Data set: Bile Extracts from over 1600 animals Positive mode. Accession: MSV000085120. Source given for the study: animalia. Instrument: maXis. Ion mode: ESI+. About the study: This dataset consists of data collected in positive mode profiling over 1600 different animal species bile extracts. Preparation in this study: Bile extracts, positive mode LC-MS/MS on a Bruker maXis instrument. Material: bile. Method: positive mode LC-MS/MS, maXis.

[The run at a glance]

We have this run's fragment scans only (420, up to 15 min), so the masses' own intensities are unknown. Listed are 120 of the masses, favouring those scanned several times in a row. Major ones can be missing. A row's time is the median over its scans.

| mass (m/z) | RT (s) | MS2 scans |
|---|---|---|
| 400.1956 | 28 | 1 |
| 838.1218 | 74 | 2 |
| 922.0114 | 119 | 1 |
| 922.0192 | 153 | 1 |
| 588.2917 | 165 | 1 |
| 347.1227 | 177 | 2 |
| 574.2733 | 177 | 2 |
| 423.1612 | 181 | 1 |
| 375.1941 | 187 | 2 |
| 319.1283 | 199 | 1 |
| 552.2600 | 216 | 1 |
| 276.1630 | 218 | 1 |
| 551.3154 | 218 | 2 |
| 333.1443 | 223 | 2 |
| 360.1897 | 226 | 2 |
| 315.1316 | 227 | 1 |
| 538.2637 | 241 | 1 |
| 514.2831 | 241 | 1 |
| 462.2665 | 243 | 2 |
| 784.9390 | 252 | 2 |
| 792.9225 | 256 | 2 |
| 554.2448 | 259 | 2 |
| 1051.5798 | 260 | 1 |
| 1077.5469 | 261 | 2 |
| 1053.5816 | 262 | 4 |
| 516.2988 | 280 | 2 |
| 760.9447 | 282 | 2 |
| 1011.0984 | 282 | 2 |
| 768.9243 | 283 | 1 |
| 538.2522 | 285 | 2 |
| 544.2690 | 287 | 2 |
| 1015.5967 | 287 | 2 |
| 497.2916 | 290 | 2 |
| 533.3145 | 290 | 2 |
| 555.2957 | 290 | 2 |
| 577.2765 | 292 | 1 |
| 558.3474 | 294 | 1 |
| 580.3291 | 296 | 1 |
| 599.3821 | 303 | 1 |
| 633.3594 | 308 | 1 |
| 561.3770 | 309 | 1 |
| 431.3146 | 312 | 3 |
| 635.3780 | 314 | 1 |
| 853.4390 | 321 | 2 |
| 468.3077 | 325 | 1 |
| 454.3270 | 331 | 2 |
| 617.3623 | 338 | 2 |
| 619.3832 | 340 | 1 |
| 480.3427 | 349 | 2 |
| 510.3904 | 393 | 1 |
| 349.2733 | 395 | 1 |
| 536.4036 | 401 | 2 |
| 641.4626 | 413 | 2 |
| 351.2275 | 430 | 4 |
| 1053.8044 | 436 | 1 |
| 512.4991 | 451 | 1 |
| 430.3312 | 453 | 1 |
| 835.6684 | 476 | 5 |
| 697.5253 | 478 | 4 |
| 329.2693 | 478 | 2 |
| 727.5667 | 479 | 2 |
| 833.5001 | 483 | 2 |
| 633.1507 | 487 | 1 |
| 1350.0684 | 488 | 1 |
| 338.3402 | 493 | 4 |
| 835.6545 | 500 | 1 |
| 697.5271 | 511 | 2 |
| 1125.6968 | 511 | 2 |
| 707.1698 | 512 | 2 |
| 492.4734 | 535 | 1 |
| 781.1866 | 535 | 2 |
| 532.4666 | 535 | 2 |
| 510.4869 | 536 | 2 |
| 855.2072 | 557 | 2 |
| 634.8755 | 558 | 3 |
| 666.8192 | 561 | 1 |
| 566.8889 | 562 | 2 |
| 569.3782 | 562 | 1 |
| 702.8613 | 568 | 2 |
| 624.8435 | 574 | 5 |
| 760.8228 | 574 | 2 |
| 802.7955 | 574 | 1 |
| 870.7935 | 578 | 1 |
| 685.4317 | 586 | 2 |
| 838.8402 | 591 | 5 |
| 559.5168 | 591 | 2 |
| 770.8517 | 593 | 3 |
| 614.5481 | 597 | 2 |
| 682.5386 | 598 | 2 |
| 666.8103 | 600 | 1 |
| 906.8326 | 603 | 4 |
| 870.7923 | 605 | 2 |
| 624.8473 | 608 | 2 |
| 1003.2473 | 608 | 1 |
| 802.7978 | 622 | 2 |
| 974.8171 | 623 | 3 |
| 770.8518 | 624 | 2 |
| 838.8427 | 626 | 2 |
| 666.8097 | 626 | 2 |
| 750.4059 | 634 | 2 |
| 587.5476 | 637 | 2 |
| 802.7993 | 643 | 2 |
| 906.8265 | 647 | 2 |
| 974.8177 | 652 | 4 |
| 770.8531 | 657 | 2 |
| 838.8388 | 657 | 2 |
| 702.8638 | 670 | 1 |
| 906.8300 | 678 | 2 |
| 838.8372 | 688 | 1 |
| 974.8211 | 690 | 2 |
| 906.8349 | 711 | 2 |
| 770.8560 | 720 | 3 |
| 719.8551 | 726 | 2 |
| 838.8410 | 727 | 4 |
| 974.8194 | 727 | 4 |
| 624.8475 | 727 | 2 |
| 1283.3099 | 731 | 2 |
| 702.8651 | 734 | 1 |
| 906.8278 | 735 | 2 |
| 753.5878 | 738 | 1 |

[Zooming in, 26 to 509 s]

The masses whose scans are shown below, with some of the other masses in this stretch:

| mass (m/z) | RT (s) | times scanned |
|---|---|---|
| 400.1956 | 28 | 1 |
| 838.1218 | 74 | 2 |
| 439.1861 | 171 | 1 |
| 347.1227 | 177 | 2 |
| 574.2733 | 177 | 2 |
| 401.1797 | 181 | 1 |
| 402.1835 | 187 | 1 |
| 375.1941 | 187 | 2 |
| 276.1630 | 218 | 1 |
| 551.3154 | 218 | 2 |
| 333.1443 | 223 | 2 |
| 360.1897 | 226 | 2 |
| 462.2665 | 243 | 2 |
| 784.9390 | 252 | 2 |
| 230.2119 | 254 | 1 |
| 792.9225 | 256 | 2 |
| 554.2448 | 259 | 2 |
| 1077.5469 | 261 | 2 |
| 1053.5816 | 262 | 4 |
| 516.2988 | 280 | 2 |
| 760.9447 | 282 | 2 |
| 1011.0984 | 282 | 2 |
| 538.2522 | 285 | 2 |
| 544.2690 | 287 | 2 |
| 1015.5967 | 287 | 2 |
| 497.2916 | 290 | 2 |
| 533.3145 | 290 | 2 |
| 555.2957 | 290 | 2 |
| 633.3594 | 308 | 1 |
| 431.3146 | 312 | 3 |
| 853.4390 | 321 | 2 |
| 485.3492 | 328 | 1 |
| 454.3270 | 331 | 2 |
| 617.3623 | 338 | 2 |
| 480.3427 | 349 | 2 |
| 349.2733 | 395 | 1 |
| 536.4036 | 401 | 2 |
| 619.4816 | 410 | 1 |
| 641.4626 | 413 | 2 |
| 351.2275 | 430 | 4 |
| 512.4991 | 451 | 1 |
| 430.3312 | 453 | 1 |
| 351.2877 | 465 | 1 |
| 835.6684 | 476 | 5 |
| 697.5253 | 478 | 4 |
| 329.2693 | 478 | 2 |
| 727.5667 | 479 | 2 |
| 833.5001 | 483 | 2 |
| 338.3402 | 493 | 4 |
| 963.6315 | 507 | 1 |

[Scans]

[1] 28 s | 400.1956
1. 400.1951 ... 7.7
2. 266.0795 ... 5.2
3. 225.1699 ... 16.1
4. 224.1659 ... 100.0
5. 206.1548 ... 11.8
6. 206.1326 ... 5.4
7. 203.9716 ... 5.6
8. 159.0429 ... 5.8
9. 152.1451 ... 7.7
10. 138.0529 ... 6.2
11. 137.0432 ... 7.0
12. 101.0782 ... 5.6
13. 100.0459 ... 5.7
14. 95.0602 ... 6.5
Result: Mass differences fit C6H8O6 to 224.1659. Fragments with one fitting formula: 95.0602 C5H7N2+.

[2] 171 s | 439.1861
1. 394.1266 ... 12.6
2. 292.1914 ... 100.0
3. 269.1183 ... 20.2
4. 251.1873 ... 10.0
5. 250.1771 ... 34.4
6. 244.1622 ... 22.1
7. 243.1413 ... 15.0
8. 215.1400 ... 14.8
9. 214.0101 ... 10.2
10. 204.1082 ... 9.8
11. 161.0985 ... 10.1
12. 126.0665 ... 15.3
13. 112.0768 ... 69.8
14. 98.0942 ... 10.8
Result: Mass differences fit C2H7N to 394.1266. Fragments with one fitting formula: 112.0768 C6H10NO+.

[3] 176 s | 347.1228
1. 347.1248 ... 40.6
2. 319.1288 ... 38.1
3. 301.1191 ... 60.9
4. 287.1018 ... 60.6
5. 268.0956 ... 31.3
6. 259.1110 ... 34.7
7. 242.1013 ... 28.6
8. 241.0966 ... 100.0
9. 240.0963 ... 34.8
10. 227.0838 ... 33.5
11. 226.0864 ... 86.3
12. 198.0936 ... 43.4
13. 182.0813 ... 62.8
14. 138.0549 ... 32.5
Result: Ion formula probably C17H19N2O6+.
Fragment ions:
138.0549 C7H8NO2+
182.0813 C9H12NO3+ (loss of C8H7NO3)
226.0864 C14H12NO2+ (loss of C3H7NO4)
241.0966 C14H13N2O2+ (loss of C3H6O4)
268.0956 C16H14NO3+ (loss of CH5NO3)
287.1018 C15H15N2O4+ (loss of C2H4O2)
301.1191 C16H17N2O4+ (loss of CH2O2)
319.1288 C16H19N2O5+ (loss of CO)
347.1248 precursor

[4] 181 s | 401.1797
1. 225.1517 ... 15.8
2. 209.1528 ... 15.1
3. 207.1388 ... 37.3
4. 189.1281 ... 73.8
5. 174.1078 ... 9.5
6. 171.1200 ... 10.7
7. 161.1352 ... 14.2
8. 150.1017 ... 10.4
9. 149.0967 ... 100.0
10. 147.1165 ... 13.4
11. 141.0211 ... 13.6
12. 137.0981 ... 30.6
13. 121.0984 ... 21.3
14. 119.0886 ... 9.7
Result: Fragments with one fitting formula: 149.0967 C10H13O+, 147.1165 C11H15+.

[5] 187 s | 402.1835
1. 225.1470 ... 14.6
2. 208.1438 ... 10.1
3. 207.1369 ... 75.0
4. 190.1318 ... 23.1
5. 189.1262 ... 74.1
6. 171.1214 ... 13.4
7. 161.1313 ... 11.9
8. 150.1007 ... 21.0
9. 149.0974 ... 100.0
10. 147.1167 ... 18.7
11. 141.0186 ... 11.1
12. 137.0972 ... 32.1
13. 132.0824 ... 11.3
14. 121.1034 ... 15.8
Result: Fragments with one fitting formula: 147.1167 C11H15+, 137.0972 C9H13O+.

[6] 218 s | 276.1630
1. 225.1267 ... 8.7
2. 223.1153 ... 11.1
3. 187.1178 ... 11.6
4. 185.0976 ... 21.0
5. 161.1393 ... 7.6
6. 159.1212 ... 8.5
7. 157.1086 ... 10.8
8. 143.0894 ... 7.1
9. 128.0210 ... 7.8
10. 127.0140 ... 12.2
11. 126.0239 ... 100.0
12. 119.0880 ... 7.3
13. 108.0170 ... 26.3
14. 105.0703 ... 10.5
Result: Fragments with one fitting formula: 161.1393 C6H17N4O+.

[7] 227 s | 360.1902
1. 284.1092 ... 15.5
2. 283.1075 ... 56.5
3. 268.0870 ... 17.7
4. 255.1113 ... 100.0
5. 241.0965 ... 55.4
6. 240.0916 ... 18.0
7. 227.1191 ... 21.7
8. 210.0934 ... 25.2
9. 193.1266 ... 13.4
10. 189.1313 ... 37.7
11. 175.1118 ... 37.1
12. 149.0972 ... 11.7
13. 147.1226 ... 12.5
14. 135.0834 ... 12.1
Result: Fragments with one fitting formula: 149.0972 C10H13O+, 147.1226 C5H15N4O+.

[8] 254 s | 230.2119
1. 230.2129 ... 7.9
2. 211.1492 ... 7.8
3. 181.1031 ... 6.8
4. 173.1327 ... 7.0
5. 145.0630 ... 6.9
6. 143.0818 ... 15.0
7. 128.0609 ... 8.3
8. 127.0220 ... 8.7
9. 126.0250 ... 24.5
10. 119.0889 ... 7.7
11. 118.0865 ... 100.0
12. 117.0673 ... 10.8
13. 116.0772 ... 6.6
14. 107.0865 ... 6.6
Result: Fragments with one fitting formula: 118.0865 C5H12NO2+.

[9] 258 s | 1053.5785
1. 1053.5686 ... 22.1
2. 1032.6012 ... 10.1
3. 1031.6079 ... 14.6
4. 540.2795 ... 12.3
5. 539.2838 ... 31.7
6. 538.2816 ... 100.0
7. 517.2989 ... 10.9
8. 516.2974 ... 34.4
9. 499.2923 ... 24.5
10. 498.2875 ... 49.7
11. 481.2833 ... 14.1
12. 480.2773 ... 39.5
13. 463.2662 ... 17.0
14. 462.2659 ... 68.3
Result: The ion is C52H90N2NaO14S2+. Class: Steroids and steroid derivatives.

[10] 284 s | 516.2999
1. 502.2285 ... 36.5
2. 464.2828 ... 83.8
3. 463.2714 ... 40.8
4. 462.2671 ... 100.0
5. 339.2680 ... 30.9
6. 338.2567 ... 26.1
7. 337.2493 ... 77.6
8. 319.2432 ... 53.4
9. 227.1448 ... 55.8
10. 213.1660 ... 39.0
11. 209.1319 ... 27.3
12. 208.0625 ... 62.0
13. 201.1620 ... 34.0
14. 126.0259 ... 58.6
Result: [M+H]+ of C26H45NO7S; probably Taurocholic acid, CC(CCC(=O)NCCS(=O)(=O)O)C1CCC2C3C(O)CC4CC(O)CCC4(C)C3CC(O)C12C or a near isomer.
Chance of each structure for C26H45NO7S [M+H]+:
Taurocholic acid, CC(CCC(=O)NCCS(=O)(=O)O)C1CCC2C3C(O)CC4CC(O)CCC4(C)C3CC(O)C12C (0.32)
CC(CCC(=O)NCCS(=O)(=O)O)C1CCC2C3(O)CCC4CC(O)CCC4(C)C3CC(O)C12C (0.04)
CC(CCC(=O)NCCS(=O)(=O)O)C1CCC2C3C(O)CC4CC(O)CCC4(C)C3C(O)CC12C (0.03)
CC(CCC(=O)NCCS(=O)(=O)O)C1CCC2C3CC(O)C4CC(O)CCC4(C)C3CC(O)C12C (0.03)
other (0.58)
Fragment ions:
201.1620 C15H21+
208.0625 C7H14NO4S+
209.1319 C16H17+
213.1660 C13H25S+
227.1448 C13H23OS+
339.2680 C24H35O+
462.2671 C26H40NO4S+ (loss of 3 H2O)

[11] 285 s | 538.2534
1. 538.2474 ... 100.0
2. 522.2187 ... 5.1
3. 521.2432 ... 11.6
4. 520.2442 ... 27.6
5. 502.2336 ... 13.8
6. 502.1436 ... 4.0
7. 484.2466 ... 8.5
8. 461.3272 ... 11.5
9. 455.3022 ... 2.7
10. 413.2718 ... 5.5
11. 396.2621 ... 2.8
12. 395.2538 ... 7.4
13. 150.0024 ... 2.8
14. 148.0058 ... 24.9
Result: Mass differences fit H2O to 520.2442, 2 H2O to 502.2336. Formula candidates: C26H42ClNNaO7+, score 0.39.

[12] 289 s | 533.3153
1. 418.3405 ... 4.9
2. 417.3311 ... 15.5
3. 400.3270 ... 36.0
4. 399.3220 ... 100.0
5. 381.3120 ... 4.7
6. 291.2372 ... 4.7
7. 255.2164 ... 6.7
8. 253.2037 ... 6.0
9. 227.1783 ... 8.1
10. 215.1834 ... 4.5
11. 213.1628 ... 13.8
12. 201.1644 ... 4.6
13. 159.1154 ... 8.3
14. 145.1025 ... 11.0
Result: The ion is C27H49O8S+. Some main peaks are unassigned, so the spectrum may be mixed.

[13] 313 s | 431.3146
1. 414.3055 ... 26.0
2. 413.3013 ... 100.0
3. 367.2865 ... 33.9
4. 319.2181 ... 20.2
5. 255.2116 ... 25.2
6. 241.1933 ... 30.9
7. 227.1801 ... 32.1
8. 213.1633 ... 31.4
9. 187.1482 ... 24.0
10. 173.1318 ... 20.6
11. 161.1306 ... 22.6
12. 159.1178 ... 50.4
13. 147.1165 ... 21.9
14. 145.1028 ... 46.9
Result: [M+H-2H2O]+ of C27H46O6; probably CC(CCCC(CO)C(=O)O)C1CCC2C3C(O)CC4CC(O)CCC4(C)C3CC(O)C12C or a near isomer. Class: Steroids and steroid derivatives.
Chance of each structure for C27H46O6 [M+H-2H2O]+:
CC(CCCC(CO)C(=O)O)C1CCC2C3C(O)CC4CC(O)CCC4(C)C3CC(O)C12C (0.30)
CC(CCC(O)C(C)C(=O)O)C1CCC2C3C(O)CC4CC(O)CCC4(C)C3CC(O)C12C (0.07)
CC(CC(O)CC(C)C1CCC2C3C(O)CC4CC(O)CCC4(C)C3CC(O)C12C)C(=O)O (0.04)
other (0.59)
Fragment ions:
147.1165 C11H15+
159.1178 C12H15+
173.1318 C13H17+
187.1482 C14H19+
213.1633 C16H21+
227.1801 C17H23+
241.1933 C18H25+ (loss of C9H18O4)
255.2116 C19H27+ (loss of C8H16O4)
367.2865 C22H39O4+ (loss of C5H4)
413.3013 C27H41O3+ (loss of H2O)

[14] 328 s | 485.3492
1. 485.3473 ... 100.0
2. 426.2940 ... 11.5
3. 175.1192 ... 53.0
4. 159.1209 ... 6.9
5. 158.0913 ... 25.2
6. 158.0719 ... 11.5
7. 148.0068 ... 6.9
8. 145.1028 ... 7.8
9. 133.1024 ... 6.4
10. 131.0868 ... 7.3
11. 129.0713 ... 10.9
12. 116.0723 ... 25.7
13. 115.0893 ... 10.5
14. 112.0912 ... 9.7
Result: Ion C28H45N4O3+, likely [M+H]+ of C28H44N4O3; structure open.

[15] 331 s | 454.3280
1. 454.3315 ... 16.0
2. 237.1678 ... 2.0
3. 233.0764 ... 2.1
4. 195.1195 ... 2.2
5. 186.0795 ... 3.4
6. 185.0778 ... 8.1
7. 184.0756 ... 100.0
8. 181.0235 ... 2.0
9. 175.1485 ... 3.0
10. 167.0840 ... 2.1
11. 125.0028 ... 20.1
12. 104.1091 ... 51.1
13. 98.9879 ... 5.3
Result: The ion is C22H49NO6P+.

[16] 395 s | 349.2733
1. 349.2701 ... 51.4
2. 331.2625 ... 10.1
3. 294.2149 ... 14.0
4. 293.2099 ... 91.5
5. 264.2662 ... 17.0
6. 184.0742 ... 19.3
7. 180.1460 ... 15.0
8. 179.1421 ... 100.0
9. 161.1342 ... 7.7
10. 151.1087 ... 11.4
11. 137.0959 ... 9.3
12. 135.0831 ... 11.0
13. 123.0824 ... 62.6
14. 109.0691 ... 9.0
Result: Mass differences fit H2O to 331.2625, C4H8 to 293.2099.

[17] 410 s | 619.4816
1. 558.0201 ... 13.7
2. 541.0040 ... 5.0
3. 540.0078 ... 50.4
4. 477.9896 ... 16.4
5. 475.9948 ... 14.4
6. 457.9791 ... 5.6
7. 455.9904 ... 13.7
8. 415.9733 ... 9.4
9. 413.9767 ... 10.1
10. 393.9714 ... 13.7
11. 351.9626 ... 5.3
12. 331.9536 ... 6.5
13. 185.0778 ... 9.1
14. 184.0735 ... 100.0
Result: SM 28:1;O2, C33H67N2O6P, [M+H]+; sphingomyelin by its class-specific fragments.
Fragment ions:
184.0735 C5H15NO4P+

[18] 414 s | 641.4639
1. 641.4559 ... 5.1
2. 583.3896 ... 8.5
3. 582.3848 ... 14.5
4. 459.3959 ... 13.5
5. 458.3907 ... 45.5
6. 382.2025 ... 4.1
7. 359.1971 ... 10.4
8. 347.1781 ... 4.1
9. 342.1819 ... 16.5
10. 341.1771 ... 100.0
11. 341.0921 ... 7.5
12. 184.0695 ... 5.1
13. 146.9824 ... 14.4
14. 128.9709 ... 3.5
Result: Comes out with scan 17, and together they fit one molecule, C33H67N2O6P, as [M+H]+ there and [M+Na]+ here. The ion is then C33H67N2NaO6P+.

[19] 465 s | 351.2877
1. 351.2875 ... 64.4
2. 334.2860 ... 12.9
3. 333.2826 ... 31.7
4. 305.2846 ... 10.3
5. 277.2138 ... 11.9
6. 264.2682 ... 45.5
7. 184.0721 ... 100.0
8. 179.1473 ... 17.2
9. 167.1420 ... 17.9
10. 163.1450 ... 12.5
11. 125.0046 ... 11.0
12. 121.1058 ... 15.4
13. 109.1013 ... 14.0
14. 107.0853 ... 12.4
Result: Mass differences fit CH2O2 to 305.2846. Fragments with one fitting formula: 109.1013 C8H13+, 107.0853 C8H11+.

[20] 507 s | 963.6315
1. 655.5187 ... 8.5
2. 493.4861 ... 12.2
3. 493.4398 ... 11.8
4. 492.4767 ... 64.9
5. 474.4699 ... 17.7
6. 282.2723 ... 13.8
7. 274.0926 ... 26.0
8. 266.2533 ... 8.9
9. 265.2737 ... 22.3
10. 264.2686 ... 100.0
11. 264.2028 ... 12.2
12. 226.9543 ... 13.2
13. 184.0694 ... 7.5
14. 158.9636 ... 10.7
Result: Ion formula probably C49H91N2O16+.
Chance of each structure for C49H90N2O16 [M+H]+:
GM4 d18:1/14:0, CCCCCCCCCCCCCC=CC(O)C(COC1OC(CO)C(O)C(OC2(C(=O)O)CC(O)C(NC(C)=O)C(C(O)C(O)CO)O2)C1O)NC(=O)CCCCCCCCCCCCC (0.19)
GM4 d20:1/12:0, CCCCCCCCCCCCCCCC=CC(O)C(COC1OC(CO)C(O)C(OC2(C(=O)O)CC(O)C(NC(C)=O)C(C(O)C(O)CO)O2)C1O)NC(=O)CCCCCCCCCCC (0.08)
GM4 d18:0/14:1, CCCCC=CCCCCCCCC(=O)NC(COC1OC(CO)C(O)C(OC2(C(=O)O)CC(O)C(NC(C)=O)C(C(O)C(O)CO)O2)C1O)C(O)CCCCCCCCCCCCCCC (0.04)
other (0.69)
Fragment ions:
264.2686 C18H34N+
274.0926 C11H16NO7+
474.4699 C32H60NO+
492.4767 C32H62NO2+
493.4398 C35H57O+
655.5187 C38H71O8+

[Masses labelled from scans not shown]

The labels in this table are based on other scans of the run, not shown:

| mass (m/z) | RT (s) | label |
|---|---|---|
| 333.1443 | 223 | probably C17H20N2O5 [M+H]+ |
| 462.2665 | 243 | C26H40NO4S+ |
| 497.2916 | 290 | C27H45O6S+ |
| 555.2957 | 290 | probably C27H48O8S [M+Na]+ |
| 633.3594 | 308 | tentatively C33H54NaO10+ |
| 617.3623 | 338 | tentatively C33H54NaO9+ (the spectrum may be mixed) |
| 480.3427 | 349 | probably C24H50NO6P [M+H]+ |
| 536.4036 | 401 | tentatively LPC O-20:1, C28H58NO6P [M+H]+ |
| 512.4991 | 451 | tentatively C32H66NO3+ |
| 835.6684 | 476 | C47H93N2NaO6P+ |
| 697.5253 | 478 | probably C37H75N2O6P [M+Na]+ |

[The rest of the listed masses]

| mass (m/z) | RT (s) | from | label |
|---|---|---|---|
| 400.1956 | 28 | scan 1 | unknown |
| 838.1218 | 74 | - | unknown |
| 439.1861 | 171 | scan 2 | unknown |
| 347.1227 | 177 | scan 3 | tentatively C17H19N2O6+ |
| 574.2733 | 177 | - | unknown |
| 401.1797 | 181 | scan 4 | unknown |
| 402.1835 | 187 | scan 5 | unknown |
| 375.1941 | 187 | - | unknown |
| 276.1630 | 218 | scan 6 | unknown |
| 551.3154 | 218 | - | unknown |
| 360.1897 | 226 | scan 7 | unknown |
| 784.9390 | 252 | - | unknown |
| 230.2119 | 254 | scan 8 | unknown |
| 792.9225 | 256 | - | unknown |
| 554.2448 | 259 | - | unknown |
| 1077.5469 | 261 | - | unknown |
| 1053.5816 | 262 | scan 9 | C52H90N2NaO14S2+ |
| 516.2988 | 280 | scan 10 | likely Taurocholic acid or an isomer, C26H45NO7S [M+H]+ |
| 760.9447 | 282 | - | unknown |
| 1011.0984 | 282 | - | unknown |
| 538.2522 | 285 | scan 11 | unknown |
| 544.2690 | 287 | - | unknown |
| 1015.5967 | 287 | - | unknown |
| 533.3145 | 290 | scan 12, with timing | probably [M+H]+ of the molecule that gives 555.2957 (C27H48O8S) |
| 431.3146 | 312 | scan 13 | likely CC(CCCC(CO)C(=O)O)C1CCC2C3C(O)CC4CC(O)CCC4(C)C3CC(O)C12C or an isomer, C27H46O6 [M+H-2H2O]+ |
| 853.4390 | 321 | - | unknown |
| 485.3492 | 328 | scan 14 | probably C28H44N4O3 [M+H]+ |
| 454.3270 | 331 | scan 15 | probably C22H49NO6P+ |
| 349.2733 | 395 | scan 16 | unknown |
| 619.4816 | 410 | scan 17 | SM 28:1;O2, C33H67N2O6P [M+H]+ |
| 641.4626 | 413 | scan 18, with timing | probably [M+Na]+ of the molecule that gives 619.4816 (SM 28:1;O2) |
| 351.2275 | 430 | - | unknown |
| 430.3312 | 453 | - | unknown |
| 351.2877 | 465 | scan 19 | unknown |
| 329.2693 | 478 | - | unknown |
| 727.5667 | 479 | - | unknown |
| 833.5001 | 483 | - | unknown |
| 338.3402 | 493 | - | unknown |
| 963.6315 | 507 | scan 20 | tentatively C49H91N2O16+ |

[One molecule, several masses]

- At 290 s, 2 masses probably come from one molecule, C27H48O8S: 555.2957 [M+Na]+ and 533.3145 [M+H]+.
- At 410 s, 2 masses probably come from one molecule, SM 28:1;O2 (C33H67N2O6P): 619.4816 [M+H]+ and 641.4626 [M+Na]+.